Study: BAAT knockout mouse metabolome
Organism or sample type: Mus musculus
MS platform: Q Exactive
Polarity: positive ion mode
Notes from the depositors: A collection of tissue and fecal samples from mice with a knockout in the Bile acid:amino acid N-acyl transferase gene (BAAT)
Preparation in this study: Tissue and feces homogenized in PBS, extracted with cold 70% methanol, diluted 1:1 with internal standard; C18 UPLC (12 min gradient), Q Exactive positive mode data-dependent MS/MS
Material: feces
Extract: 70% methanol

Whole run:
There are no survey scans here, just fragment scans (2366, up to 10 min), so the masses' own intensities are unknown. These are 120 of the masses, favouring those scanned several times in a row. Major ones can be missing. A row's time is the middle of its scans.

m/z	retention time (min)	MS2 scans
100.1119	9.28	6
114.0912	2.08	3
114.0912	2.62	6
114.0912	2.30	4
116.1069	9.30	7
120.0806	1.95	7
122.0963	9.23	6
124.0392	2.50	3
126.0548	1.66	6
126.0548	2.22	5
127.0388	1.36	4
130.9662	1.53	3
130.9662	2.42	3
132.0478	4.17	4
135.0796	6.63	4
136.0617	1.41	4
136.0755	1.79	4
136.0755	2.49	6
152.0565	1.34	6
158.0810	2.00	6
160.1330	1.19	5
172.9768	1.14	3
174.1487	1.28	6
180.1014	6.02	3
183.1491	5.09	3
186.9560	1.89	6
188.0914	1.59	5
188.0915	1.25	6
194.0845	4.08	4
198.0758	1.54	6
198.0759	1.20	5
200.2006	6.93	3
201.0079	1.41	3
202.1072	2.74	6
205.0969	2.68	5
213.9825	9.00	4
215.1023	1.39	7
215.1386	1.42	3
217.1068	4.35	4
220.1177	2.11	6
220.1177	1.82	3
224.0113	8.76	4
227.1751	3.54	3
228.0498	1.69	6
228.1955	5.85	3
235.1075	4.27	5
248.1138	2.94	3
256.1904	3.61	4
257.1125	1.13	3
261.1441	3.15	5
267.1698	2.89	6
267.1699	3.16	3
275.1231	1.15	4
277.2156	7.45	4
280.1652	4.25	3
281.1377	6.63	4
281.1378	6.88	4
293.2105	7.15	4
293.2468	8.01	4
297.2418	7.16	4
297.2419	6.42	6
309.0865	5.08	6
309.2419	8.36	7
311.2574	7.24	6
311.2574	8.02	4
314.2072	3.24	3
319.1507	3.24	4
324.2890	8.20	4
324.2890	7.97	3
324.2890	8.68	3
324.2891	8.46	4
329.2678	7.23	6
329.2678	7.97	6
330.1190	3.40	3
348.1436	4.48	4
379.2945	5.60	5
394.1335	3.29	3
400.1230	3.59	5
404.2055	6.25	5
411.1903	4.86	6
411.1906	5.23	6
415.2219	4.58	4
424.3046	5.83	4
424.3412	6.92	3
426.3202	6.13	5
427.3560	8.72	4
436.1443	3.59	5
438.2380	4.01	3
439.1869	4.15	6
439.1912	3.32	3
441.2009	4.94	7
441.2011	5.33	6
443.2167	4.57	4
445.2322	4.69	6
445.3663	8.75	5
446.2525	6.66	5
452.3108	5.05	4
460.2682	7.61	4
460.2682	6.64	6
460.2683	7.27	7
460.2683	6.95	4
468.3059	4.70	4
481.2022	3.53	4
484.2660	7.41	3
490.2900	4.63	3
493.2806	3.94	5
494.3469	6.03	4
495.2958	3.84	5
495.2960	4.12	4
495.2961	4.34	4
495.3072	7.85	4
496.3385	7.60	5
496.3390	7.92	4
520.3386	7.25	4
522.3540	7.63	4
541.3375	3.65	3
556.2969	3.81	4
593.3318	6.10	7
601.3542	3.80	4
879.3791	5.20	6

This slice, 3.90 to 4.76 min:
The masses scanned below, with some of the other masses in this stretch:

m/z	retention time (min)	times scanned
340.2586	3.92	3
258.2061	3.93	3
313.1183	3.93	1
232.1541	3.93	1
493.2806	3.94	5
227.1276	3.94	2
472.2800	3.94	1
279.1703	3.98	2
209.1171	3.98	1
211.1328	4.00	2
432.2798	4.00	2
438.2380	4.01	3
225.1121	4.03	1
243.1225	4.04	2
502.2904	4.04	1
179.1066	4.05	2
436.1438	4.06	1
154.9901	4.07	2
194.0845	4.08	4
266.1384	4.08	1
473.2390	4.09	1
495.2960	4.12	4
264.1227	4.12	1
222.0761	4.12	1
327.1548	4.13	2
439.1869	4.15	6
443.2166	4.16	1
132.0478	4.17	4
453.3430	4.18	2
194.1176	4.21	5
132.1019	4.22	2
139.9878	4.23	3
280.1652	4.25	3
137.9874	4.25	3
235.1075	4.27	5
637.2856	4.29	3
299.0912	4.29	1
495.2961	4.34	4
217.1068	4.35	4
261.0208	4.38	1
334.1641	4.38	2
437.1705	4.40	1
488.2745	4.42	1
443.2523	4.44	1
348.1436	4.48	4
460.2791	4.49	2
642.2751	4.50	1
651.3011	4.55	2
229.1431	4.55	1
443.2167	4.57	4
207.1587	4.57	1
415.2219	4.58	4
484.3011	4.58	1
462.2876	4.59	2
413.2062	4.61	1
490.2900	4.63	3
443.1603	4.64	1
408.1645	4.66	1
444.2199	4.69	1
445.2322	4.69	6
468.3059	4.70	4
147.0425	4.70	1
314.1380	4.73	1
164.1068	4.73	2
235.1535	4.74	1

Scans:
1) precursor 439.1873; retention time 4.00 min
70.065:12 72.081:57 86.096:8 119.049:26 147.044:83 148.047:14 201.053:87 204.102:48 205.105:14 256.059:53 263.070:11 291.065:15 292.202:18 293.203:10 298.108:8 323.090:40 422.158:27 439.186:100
Tentative composition C24H27N2O6+. This scan alone may not settle the call. Estimated probability 0.67.
Fragment ions:
- m/z 439.186 C24H27N2O6+ (precursor)
- m/z 422.158 C24H24NO6+ (NH3 lost)
- m/z 323.090 C19H15O5+
- m/z 298.108 C17H16NO4+
- m/z 291.065 C18H11O4+
- m/z 263.070 C17H11O3+
- m/z 256.059 C14H10NO4+
- m/z 204.102 C12H14NO2+
- m/z 147.044 C9H7O2+
- m/z 119.049 C8H7O+
- m/z 86.096 C5H12N+
- m/z 72.081 C4H10N+
- m/z 70.065 C4H8N+

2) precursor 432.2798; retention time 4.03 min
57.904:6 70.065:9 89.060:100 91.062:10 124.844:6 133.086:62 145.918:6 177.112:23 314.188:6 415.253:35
Likely Nonaethylene glycol, OCCOCCOCCOCCOCCOCCOCCOCCOCCO (C18H38O10, [M+NH4]+). Estimated probability 0.86.
Candidates for C18H38O10 [M+NH4]+, with the chance of each:
- Nonaethylene glycol, OCCOCCOCCOCCOCCOCCOCCOCCOCCO (86%)
- none of these (14%)
Fragment ions:
- m/z 415.253 C18H39O10+ (NH3 lost)
- m/z 177.112 C8H17O4+ (piece *CCOCCOCCOCCO)
- m/z 133.086 C6H13O3+ (piece *CCOCCOCCO)
- m/z 89.060 C4H9O2+ (piece *CCOCCO)

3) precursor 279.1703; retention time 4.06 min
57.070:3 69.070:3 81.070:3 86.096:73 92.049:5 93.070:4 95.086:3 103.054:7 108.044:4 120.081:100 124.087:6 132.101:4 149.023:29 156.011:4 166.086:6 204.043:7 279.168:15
Likely formula C15H22N2O3 ([M+H]+, ion C15H23N2O3+). Estimated probability 0.94.
Candidates for C15H22N2O3 [M+H]+, with the chance of each:
- H-Leu-Phe-OH, CC(C)CC(N)C(=O)NC(Cc1ccccc1)C(=O)O (12%)
- H-Phe-Leu-OH, CC(C)CC(NC(=O)C(N)Cc1ccccc1)C(=O)O (6%)
- H-Ile-Phe, CCC(C)C(N)C(=O)NC(Cc1ccccc1)C(=O)O (5%)
- Phenylalanylisoleucine, CCC(C)C(NC(=O)C(N)Cc1ccccc1)C(=O)O (3%)
- none of these (74%)
Fragment ions:
- m/z 279.168 C15H23N2O3+ (precursor)
- m/z 166.086 C9H12NO2+
- m/z 149.023 C8H5O3+
- m/z 120.081 C8H10N+
- m/z 108.044 C6H6NO+
- m/z 103.054 C8H7+
- m/z 92.049 C6H6N+
- m/z 86.096 C5H12N+

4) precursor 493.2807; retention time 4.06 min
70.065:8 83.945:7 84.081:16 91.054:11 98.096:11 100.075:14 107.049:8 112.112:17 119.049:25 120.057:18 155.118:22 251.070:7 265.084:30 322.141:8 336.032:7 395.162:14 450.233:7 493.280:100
Likely formula C28H36N4O4 ([M+H]+, ion C28H37N4O4+). Estimated probability 0.72.
Candidates for C28H36N4O4 [M+H]+, with the chance of each:
- O=C1C2c3cc(ccc3OC2c2ccc(O)cc2)C2CC(O)=NCCCN1CCCCNCCCN2 (24%)
- O=C1CC2NCCCNCCCCN(CCCN1)C(=O)C=Cc1ccc(O)c(c1)Oc1ccc2cc1 (20%)
- O=C1CC2NCCCNCCCCN(CCCN1)C(=O)C1c3c(cccc32)OC1c1ccc(O)cc1 (6%)
- O=C1CC2NCCCCNCCCN(CCCN1)C(=O)C1c3cc2ccc3OC1c1ccc(O)cc1 (3%)
- none of these (47%)
Fragment ions:
- m/z 493.280 C28H37N4O4+ (precursor)
- m/z 322.141 C18H18N4O2+•
- m/z 265.084 C15H11N3O2+•
- m/z 251.070 C16H11O3+
- m/z 155.118 C8H15N2O+
- m/z 120.057 C8H8O+•
- m/z 119.049 C8H7O+
- m/z 112.112 C7H14N+
- m/z 107.049 C7H7O+
- m/z 100.075 C5H10NO+
- m/z 98.096 C6H12N+
- m/z 91.054 C7H7+
- m/z 84.081 C5H10N+
- m/z 70.065 C4H8N+

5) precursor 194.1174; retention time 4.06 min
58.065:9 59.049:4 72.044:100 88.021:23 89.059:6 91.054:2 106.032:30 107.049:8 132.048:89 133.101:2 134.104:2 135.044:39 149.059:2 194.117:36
Ion formula C11H16NO2+; adduct and structure open. This scan alone may not settle the call.

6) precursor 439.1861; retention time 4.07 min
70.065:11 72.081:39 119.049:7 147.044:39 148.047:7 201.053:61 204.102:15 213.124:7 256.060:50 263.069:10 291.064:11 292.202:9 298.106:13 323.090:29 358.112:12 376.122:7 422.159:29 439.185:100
Likely formula C24H26N2O6 ([M+H]+, ion C24H27N2O6+). This scan alone may not settle the call. Estimated probability 0.76.
Fragment ions:
- m/z 439.185 C24H27N2O6+ (precursor)
- m/z 422.159 C24H24NO6+ (NH3 lost)
- m/z 323.090 C19H15O5+
- m/z 298.106 C17H16NO4+
- m/z 291.064 C18H11O4+
- m/z 256.060 C14H10NO4+
- m/z 213.124 C10H17N2O3+
- m/z 204.102 C12H14NO2+
- m/z 147.044 C9H7O2+
- m/z 119.049 C8H7O+
- m/z 72.081 C4H10N+
- m/z 70.065 C4H8N+

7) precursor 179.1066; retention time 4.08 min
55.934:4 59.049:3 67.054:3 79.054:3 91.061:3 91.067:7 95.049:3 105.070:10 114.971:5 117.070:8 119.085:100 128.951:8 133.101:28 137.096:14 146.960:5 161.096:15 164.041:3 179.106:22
Likely formula C11H14O2 ([M+H]+, ion C11H15O2+). Estimated probability 0.76.
Fragment ions:
- m/z 179.106 C11H15O2+ (precursor)
- m/z 161.096 C11H13O+ (H2O lost)
- m/z 137.096 C9H13O+ (C2H2O lost)
- m/z 133.101 C10H13+ (CH2O2 lost)
- m/z 119.085 C9H11+ (C2H4O2 lost)
- m/z 117.070 C9H9+ (C2H6O2 lost)
- m/z 105.070 C8H9+ (C3H6O2 lost)

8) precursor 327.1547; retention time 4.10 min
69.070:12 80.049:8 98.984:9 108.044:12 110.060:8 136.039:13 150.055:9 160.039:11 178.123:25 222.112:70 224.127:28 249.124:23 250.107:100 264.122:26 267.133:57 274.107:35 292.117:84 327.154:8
Likely formula C15H22N2O6 ([M+H]+, ion C15H23N2O6+). Estimated probability 0.86.
Fragment ions:
- m/z 327.154 C15H23N2O6+ (precursor)
- m/z 292.117 C15H18NO5+ (H2O + NH3 lost)
- m/z 274.107 C15H16NO4+ (2 H2O + NH3 lost)
- m/z 267.133 C13H19N2O4+ (C2H4O2 lost)
- m/z 264.122 C14H18NO4+ (CH5NO2 lost)
- m/z 250.107 C13H16NO4+ (C2H7NO2 lost)
- m/z 224.127 C12H18NO3+
- m/z 222.112 C12H16NO3+
- m/z 178.123 C11H16NO+
- m/z 160.039 C9H6NO2+
- m/z 150.055 C8H8NO2+
- m/z 136.039 C7H6NO2+
- m/z 110.060 C6H8NO+
- m/z 108.044 C6H6NO+
- m/z 80.049 C5H6N+
- m/z 69.070 C5H9+

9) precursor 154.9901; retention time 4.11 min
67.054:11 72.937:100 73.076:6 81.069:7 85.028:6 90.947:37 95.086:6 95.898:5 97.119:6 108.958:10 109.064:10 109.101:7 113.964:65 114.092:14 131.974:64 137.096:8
Likely inorganic or metal-containing ion. Estimated probability 0.80.

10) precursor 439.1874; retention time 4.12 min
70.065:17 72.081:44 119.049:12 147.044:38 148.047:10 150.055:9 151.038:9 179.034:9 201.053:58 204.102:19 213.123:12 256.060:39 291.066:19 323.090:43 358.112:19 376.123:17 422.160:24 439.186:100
Losses from the precursor: NH3 to 422.160. Low-mass fragments fit 72.081 C4H10N+, 70.065 C4H8N+. Often a marker: 70.065 (proline immonium); isomers are possible.

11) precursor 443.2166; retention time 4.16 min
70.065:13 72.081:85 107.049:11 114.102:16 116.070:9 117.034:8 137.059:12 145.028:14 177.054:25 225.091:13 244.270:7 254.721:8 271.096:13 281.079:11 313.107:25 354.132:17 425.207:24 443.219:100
Ion formula C24H31N2O6+; adduct and structure open. This scan alone may not settle the call. Estimated probability 0.93.
Fragment ions:
- m/z 443.219 C24H31N2O6+ (precursor)
- m/z 425.207 C24H29N2O5+ (H2O lost)
- m/z 354.132 C20H20NO5+ (C4H11NO lost)
- m/z 313.107 C18H17O5+
- m/z 271.096 C16H15O4+
- m/z 225.091 C15H13O2+
- m/z 177.054 C10H9O3+
- m/z 145.028 C9H5O2+
- m/z 137.059 C8H9O2+
- m/z 117.034 C8H5O+
- m/z 116.070 C5H10NO2+
- m/z 107.049 C7H7O+
- m/z 72.081 C4H10N+
- m/z 70.065 C4H8N+

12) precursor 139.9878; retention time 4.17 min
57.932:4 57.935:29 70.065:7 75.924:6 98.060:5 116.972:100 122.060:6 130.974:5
Unassigned.

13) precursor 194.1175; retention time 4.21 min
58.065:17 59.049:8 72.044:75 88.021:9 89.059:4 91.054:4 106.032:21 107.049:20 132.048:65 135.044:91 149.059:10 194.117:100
Tentative composition C11H16NO2+. This scan alone may not settle the call. Estimated probability 0.87.
Fragment ions:
- m/z 194.117 C11H16NO2+ (precursor)
- m/z 149.059 C9H9O2+ (C2H7N lost)
- m/z 135.044 C8H7O2+ (C3H9N lost)
- m/z 107.049 C7H7O+ (C4H9NO lost)
- m/z 91.054 C7H7+
- m/z 72.044 C3H6NO+
- m/z 59.049 C3H7O+
- m/z 58.065 C3H8N+

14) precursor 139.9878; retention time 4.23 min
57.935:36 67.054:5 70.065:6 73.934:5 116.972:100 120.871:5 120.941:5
Likely inorganic or metal-containing ion. This scan alone may not settle the call. Estimated probability 0.78.

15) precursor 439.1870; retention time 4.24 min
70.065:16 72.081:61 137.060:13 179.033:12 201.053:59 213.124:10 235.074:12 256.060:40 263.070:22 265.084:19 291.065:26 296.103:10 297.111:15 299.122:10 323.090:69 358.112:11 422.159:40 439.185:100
Losses from the precursor: NH3 to 422.159. Low-mass fragments fit 72.081 C4H10N+, 70.065 C4H8N+. Often a marker: 70.065 (proline immonium); isomers are possible.

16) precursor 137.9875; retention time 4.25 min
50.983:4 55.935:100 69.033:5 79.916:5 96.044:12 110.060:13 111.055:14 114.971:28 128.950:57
Likely inorganic or metal-containing ion. Estimated probability 0.80.

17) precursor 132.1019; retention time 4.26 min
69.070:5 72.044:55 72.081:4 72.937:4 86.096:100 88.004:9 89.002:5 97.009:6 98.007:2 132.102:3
Tentatively Leucine, CC(C)CC(N)C(=O)O or a related isomer (C6H13NO2, [M+H]+). Estimated probability 0.68.
Fragment ions:
- m/z 132.102 C6H14NO2+ (precursor)
- m/z 86.096 C5H12N+ (CH2O2 lost)
- m/z 72.081 C4H10N+ (C2H4O2 lost)
- m/z 72.044 C3H6NO+ (C3H8O lost)
- m/z 69.070 C5H9+ (CH5NO2 lost)

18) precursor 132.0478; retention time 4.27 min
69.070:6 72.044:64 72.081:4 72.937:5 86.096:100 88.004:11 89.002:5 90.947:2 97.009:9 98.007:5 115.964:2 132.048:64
Low-mass fragments fit 72.044 C3H6NO+, 69.070 C5H9+.

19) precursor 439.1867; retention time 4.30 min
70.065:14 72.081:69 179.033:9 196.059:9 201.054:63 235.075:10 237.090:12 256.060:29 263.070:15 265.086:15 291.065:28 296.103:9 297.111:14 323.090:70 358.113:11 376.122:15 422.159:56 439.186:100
Likely formula C24H26N2O6 ([M+H]+, ion C24H27N2O6+). This scan alone may not settle the call. Estimated probability 0.75.
Fragment ions:
- m/z 439.186 C24H27N2O6+ (precursor)
- m/z 422.159 C24H24NO6+ (NH3 lost)
- m/z 323.090 C19H15O5+
- m/z 297.111 C18H17O4+
- m/z 296.103 C18H16O4+•
- m/z 291.065 C18H11O4+
- m/z 265.086 C17H13O3+
- m/z 263.070 C17H11O3+
- m/z 256.060 C14H10NO4+
- m/z 237.090 C16H13O2+
- m/z 235.075 C16H11O2+
- m/z 201.054 C12H9O3+
- m/z 196.059 C9H10NO4+
- m/z 72.081 C4H10N+
- m/z 70.065 C4H8N+

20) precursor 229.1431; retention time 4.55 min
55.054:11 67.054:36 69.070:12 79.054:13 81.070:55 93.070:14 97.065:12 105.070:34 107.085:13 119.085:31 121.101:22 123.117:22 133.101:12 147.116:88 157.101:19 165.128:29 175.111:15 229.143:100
[M+H]+ of FA 12:2;O2, C12H20O4; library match, given at the level the spectrum supports.
Fragment ions:
- m/z 229.143 C12H21O4+ (precursor)
- m/z 175.111 C12H15O+ (3 H2O lost)
- m/z 165.128 C11H17O+ (CH2O2 + H2O lost)
- m/z 157.101 C12H13+
- m/z 147.116 C11H15+
- m/z 133.101 C10H13+
- m/z 123.117 C9H15+
- m/z 121.101 C9H13+
- m/z 119.085 C9H11+
- m/z 107.085 C8H11+
- m/z 105.070 C8H9+
- m/z 97.065 C6H9O+
- m/z 93.070 C7H9+
- m/z 81.070 C6H9+
- m/z 79.054 C6H7+
- m/z 69.070 C5H9+
- m/z 67.054 C5H7+
- m/z 55.054 C4H7+

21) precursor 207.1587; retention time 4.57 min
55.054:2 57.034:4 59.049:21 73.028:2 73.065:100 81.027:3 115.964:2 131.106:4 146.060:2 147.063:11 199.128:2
Likely formula C10H22O4 ([M+H]+, ion C10H23O4+). Estimated probability 0.97.
Candidates for C10H22O4 [M+H]+, with the chance of each:
- COCC(C)OCC(C)OCC(C)O (41%)
- 2-[2-(2-methoxypropoxy)propoxy]propan-1-ol, COC(C)COC(C)COC(C)CO (8%)
- 3-[3-(3-methoxypropoxy)propoxy]propan-1-ol, COCCCOCCCOCCCO (5%)
- none of these (46%)
Fragment ions:
- m/z 131.106 C7H15O2+ (C3H8O2 lost)
- m/z 73.065 C4H9O+
- m/z 59.049 C3H7O+
- m/z 57.034 C3H5O+

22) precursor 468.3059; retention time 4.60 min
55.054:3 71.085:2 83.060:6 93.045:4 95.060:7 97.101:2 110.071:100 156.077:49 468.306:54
Ion formula C24H42N3O6+; adduct and structure open. Estimated probability 1.00. Class: Carboxylic acids and derivatives.
Fragment ions:
- m/z 468.306 C24H42N3O6+ (precursor)
- m/z 156.077 C6H10N3O2+
- m/z 110.071 C5H8N3+
- m/z 95.060 C5H7N2+
- m/z 93.045 C5H5N2+
- m/z 83.060 C4H7N2+

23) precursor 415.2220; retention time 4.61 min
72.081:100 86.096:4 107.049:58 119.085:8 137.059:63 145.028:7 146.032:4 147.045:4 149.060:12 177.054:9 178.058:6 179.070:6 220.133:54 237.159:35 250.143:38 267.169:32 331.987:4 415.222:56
Likely formula C23H30N2O5 ([M+H]+, ion C23H31N2O5+). Estimated probability 0.97. Class: Phenols.
Candidates for C23H30N2O5 [M+H]+, with the chance of each:
- COc1cc(CCC(=O)NCCCCNC(=O)CCc2ccc(O)cc2)ccc1O (in silico) (21%)
- none of these (79%)
Fragment ions:
- m/z 415.222 C23H31N2O5+ (precursor)
- m/z 267.169 C14H23N2O3+
- m/z 250.143 C14H20NO3+
- m/z 237.159 C13H21N2O2+
- m/z 220.133 C13H18NO2+
- m/z 179.070 C10H11O3+
- m/z 177.054 C10H9O3+
- m/z 149.060 C9H9O2+
- m/z 147.045 C9H7O2+
- m/z 145.028 C9H5O2+
- m/z 137.059 C8H9O2+
- m/z 119.085 C9H11+
- m/z 107.049 C7H7O+
- m/z 86.096 C5H12N+
- m/z 72.081 C4H10N+

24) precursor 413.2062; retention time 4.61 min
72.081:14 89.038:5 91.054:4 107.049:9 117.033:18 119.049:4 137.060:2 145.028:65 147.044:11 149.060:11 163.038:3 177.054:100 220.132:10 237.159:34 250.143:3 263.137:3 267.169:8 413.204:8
Likely formula C23H28N2O5 ([M+H]+, ion C23H29N2O5+). Estimated probability 0.98.
Candidates for C23H28N2O5 [M+H]+, with the chance of each:
- COc1cc(C=CC(=O)NCCCCNC(=O)CCc2ccc(O)cc2)ccc1O (in silico) (16%)
- none of these (84%)
Fragment ions:
- m/z 413.204 C23H29N2O5+ (precursor)
- m/z 267.169 C14H23N2O3+
- m/z 237.159 C13H21N2O2+
- m/z 220.132 C13H18NO2+
- m/z 177.054 C10H9O3+
- m/z 149.060 C9H9O2+
- m/z 147.044 C9H7O2+
- m/z 145.028 C9H5O2+
- m/z 119.049 C8H7O+
- m/z 117.033 C8H5O+
- m/z 107.049 C7H7O+
- m/z 89.038 C7H5+
- m/z 72.081 C4H10N+

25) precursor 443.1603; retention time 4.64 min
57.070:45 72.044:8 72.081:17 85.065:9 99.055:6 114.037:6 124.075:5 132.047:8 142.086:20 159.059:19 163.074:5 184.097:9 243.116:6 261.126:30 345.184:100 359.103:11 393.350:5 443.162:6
Likely formula C16H31N2O8PS ([M+H]+, ion C16H32N2O8PS+). Estimated probability 0.91.
Candidates for C16H31N2O8PS [M+H]+, with the chance of each:
- CC(C)CC(=O)SCCNC(=O)CCNC(=O)C(O)C(C)(C)COP(=O)(O)O (in silico) (6%)
- CCC(C)C(=O)SCCNC(=O)CCNC(=O)C(O)C(C)(C)COP(=O)(O)O (in silico) (4%)
- CCCCC(=O)SCCNC(=O)CCNC(=O)C(O)C(C)(C)COP(=O)(O)O (in silico) (3%)
- none of these (87%)
Fragment ions:
- m/z 443.162 C16H32N2O8PS+ (precursor)
- m/z 359.103 C11H24N2O7PS+ (C5H8O lost)
- m/z 345.184 C16H29N2O4S+ (H3PO4 lost)
- m/z 261.126 C11H21N2O3S+
- m/z 243.116 C11H19N2O2S+
- m/z 184.097 C9H14NO3+
- m/z 163.074 C10H11O2+
- m/z 159.059 C6H11N2OS+
- m/z 142.086 C7H12NO2+
- m/z 132.047 C5H10NOS+
- m/z 124.075 C7H10NO+
- m/z 114.037 C5H8NS+
- m/z 99.055 C4H7N2O+
- m/z 85.065 C5H9O+
- m/z 72.081 C4H10N+
- m/z 72.044 C3H6NO+
- m/z 57.070 C4H9+

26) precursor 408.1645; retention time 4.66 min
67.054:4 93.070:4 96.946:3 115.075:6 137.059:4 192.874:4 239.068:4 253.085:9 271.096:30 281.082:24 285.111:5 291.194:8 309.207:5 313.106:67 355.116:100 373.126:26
Likely formula C20H22O8 ([M+NH4]+, ion C20H26NO8+). Estimated probability 0.98.
Candidates for C20H22O8 [M+NH4]+, with the chance of each:
- COc1cc(CCC(=O)O)cc(-c2cc(CCC(=O)O)cc(OC)c2O)c1O (19%)
- none of these (81%)
Fragment ions:
- m/z 373.126 C20H21O7+ (H2O + NH3 lost)
- m/z 355.116 C20H19O6+ (2 H2O + NH3 lost)
- m/z 313.106 C18H17O5+
- m/z 285.111 C17H17O4+
- m/z 271.096 C16H15O4+
- m/z 115.075 C6H11O2+

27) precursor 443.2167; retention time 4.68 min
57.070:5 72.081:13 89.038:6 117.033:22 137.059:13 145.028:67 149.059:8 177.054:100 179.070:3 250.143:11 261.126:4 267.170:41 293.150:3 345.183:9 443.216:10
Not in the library, but it fragments like Diferuloyl putrescine (COc1cc(C=CC(=O)NCCCCNC(=O)C=Cc2ccc(O)c(OC)c2)ccc1O) offset by +2.0157 = +H2. That gives C24H30N2O6 ([M+H]+). Treat the relationship as a lead only.
Fragment ions:
- m/z 443.216 C24H31N2O6+ (precursor)
- m/z 293.150 C15H21N2O4+
- m/z 267.170 C14H23N2O3+
- m/z 250.143 C14H20NO3+
- m/z 179.070 C10H11O3+
- m/z 177.054 C10H9O3+
- m/z 149.059 C9H9O2+
- m/z 145.028 C9H5O2+
- m/z 117.033 C8H5O+

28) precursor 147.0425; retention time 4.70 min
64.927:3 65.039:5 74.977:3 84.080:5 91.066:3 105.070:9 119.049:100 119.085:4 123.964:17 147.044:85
Ion formula C9H7O2+; adduct and structure open. Estimated probability 0.92.
Fragment ions:
- m/z 147.044 C9H7O2+ (precursor)
- m/z 119.049 C8H7O+ (CO lost)
- m/z 65.039 C5H5+ (C4H2O2 lost)

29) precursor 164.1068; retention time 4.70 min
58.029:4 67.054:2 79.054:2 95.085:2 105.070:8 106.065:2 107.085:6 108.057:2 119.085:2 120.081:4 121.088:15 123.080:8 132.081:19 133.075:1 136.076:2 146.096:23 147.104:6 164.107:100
Ion formula C10H14NO+; adduct and structure open. Estimated probability 1.00.
Fragment ions:
- m/z 164.107 C10H14NO+ (precursor)
- m/z 147.104 C10H13N+•
- m/z 146.096 C10H12N+ (H2O lost)
- m/z 136.076 C8H10NO+ (C2H4 lost)
- m/z 132.081 C9H10N+ (CH4O lost)
- m/z 123.080 C8H11O+ (C2H3N lost)
- m/z 121.088 C8H11N+•
- m/z 120.081 C8H10N+ (C2H4O lost)
- m/z 119.085 C9H11+ (CH3NO lost)
- m/z 107.085 C8H11+ (C2H3NO lost)
- m/z 106.065 C7H8N+ (C3H6O lost)
- m/z 105.070 C8H9+ (C2H5NO lost)
- m/z 95.085 C7H11+ (C3H3NO lost)
- m/z 79.054 C6H7+ (C4H7NO lost)
- m/z 67.054 C5H7+ (C5H7NO lost)
- m/z 58.029 C2H4NO+

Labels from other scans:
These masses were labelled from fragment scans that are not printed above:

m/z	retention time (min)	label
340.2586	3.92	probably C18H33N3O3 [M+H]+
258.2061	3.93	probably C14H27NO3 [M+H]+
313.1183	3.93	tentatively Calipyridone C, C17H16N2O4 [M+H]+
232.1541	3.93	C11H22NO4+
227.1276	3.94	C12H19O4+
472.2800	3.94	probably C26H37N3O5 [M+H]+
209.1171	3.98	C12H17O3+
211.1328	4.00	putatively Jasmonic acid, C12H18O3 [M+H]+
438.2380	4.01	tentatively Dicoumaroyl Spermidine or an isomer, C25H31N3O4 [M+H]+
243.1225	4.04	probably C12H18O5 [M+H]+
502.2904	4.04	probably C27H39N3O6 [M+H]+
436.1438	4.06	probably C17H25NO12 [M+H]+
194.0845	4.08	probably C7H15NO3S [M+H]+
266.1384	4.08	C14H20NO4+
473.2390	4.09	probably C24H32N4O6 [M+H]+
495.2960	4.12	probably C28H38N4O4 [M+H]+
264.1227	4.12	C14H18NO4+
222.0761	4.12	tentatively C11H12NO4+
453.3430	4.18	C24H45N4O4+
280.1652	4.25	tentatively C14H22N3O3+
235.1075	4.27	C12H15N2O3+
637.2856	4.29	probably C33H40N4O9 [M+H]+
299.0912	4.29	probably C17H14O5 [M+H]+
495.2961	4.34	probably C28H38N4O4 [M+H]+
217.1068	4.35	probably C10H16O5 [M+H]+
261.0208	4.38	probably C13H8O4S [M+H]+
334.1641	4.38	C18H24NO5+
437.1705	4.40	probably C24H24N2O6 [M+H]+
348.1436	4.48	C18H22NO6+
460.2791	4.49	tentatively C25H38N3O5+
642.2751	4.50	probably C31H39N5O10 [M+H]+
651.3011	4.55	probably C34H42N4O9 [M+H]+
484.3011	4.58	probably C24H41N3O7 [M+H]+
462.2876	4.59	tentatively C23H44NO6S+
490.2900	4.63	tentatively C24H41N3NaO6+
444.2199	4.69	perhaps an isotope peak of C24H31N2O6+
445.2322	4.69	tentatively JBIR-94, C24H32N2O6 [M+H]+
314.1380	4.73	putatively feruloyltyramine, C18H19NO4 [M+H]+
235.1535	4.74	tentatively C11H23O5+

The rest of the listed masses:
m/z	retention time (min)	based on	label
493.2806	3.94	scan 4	probably C28H36N4O4 [M+H]+
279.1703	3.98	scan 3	probably C15H22N2O3 [M+H]+
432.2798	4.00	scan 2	likely Nonaethylene glycol, C18H38O10 [M+NH4]+, usually a lab contaminant
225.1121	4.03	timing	probably [M+H-H2O]+ of the molecule that gives 243.1225 (C12H18O5)
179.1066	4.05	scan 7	probably C11H14O2 [M+H]+
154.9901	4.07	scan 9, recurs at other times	probably an inorganic or metal-containing ion (perhaps background, or a peak's tail)
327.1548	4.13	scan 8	probably C15H22N2O6 [M+H]+
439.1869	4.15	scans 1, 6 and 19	probably C24H26N2O6 [M+H]+
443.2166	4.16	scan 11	probably C24H31N2O6+
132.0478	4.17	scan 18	unknown
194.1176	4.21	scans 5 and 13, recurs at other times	probably C11H16NO2+ (perhaps background, or a peak's tail)
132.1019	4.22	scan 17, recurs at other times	tentatively Leucine or an isomer, C6H13NO2 [M+H]+ (perhaps background, or a peak's tail)
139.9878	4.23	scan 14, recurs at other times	probably an inorganic or metal-containing ion (perhaps background, or a peak's tail)
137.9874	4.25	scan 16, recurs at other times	probably an inorganic or metal-containing ion (perhaps background, or a peak's tail)
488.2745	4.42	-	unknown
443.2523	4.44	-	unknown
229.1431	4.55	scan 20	putatively FA 12:2;O2, C12H20O4 [M+H]+
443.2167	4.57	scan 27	probably C24H30N2O6 [M+H]+
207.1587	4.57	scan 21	probably C10H22O4 [M+H]+
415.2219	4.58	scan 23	probably C23H30N2O5 [M+H]+
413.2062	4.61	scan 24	probably C23H28N2O5 [M+H]+
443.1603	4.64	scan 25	probably C16H31N2O8PS [M+H]+
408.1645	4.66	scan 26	probably C20H22O8 [M+NH4]+
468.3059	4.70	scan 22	C24H42N3O6+
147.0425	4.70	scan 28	C9H7O2+
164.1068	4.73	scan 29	C10H14NO+

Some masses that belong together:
- At 4.04 min, 2 masses probably come from one molecule, C12H18O5: 243.1225 [M+H]+ and 225.1121 [M+H-H2O]+.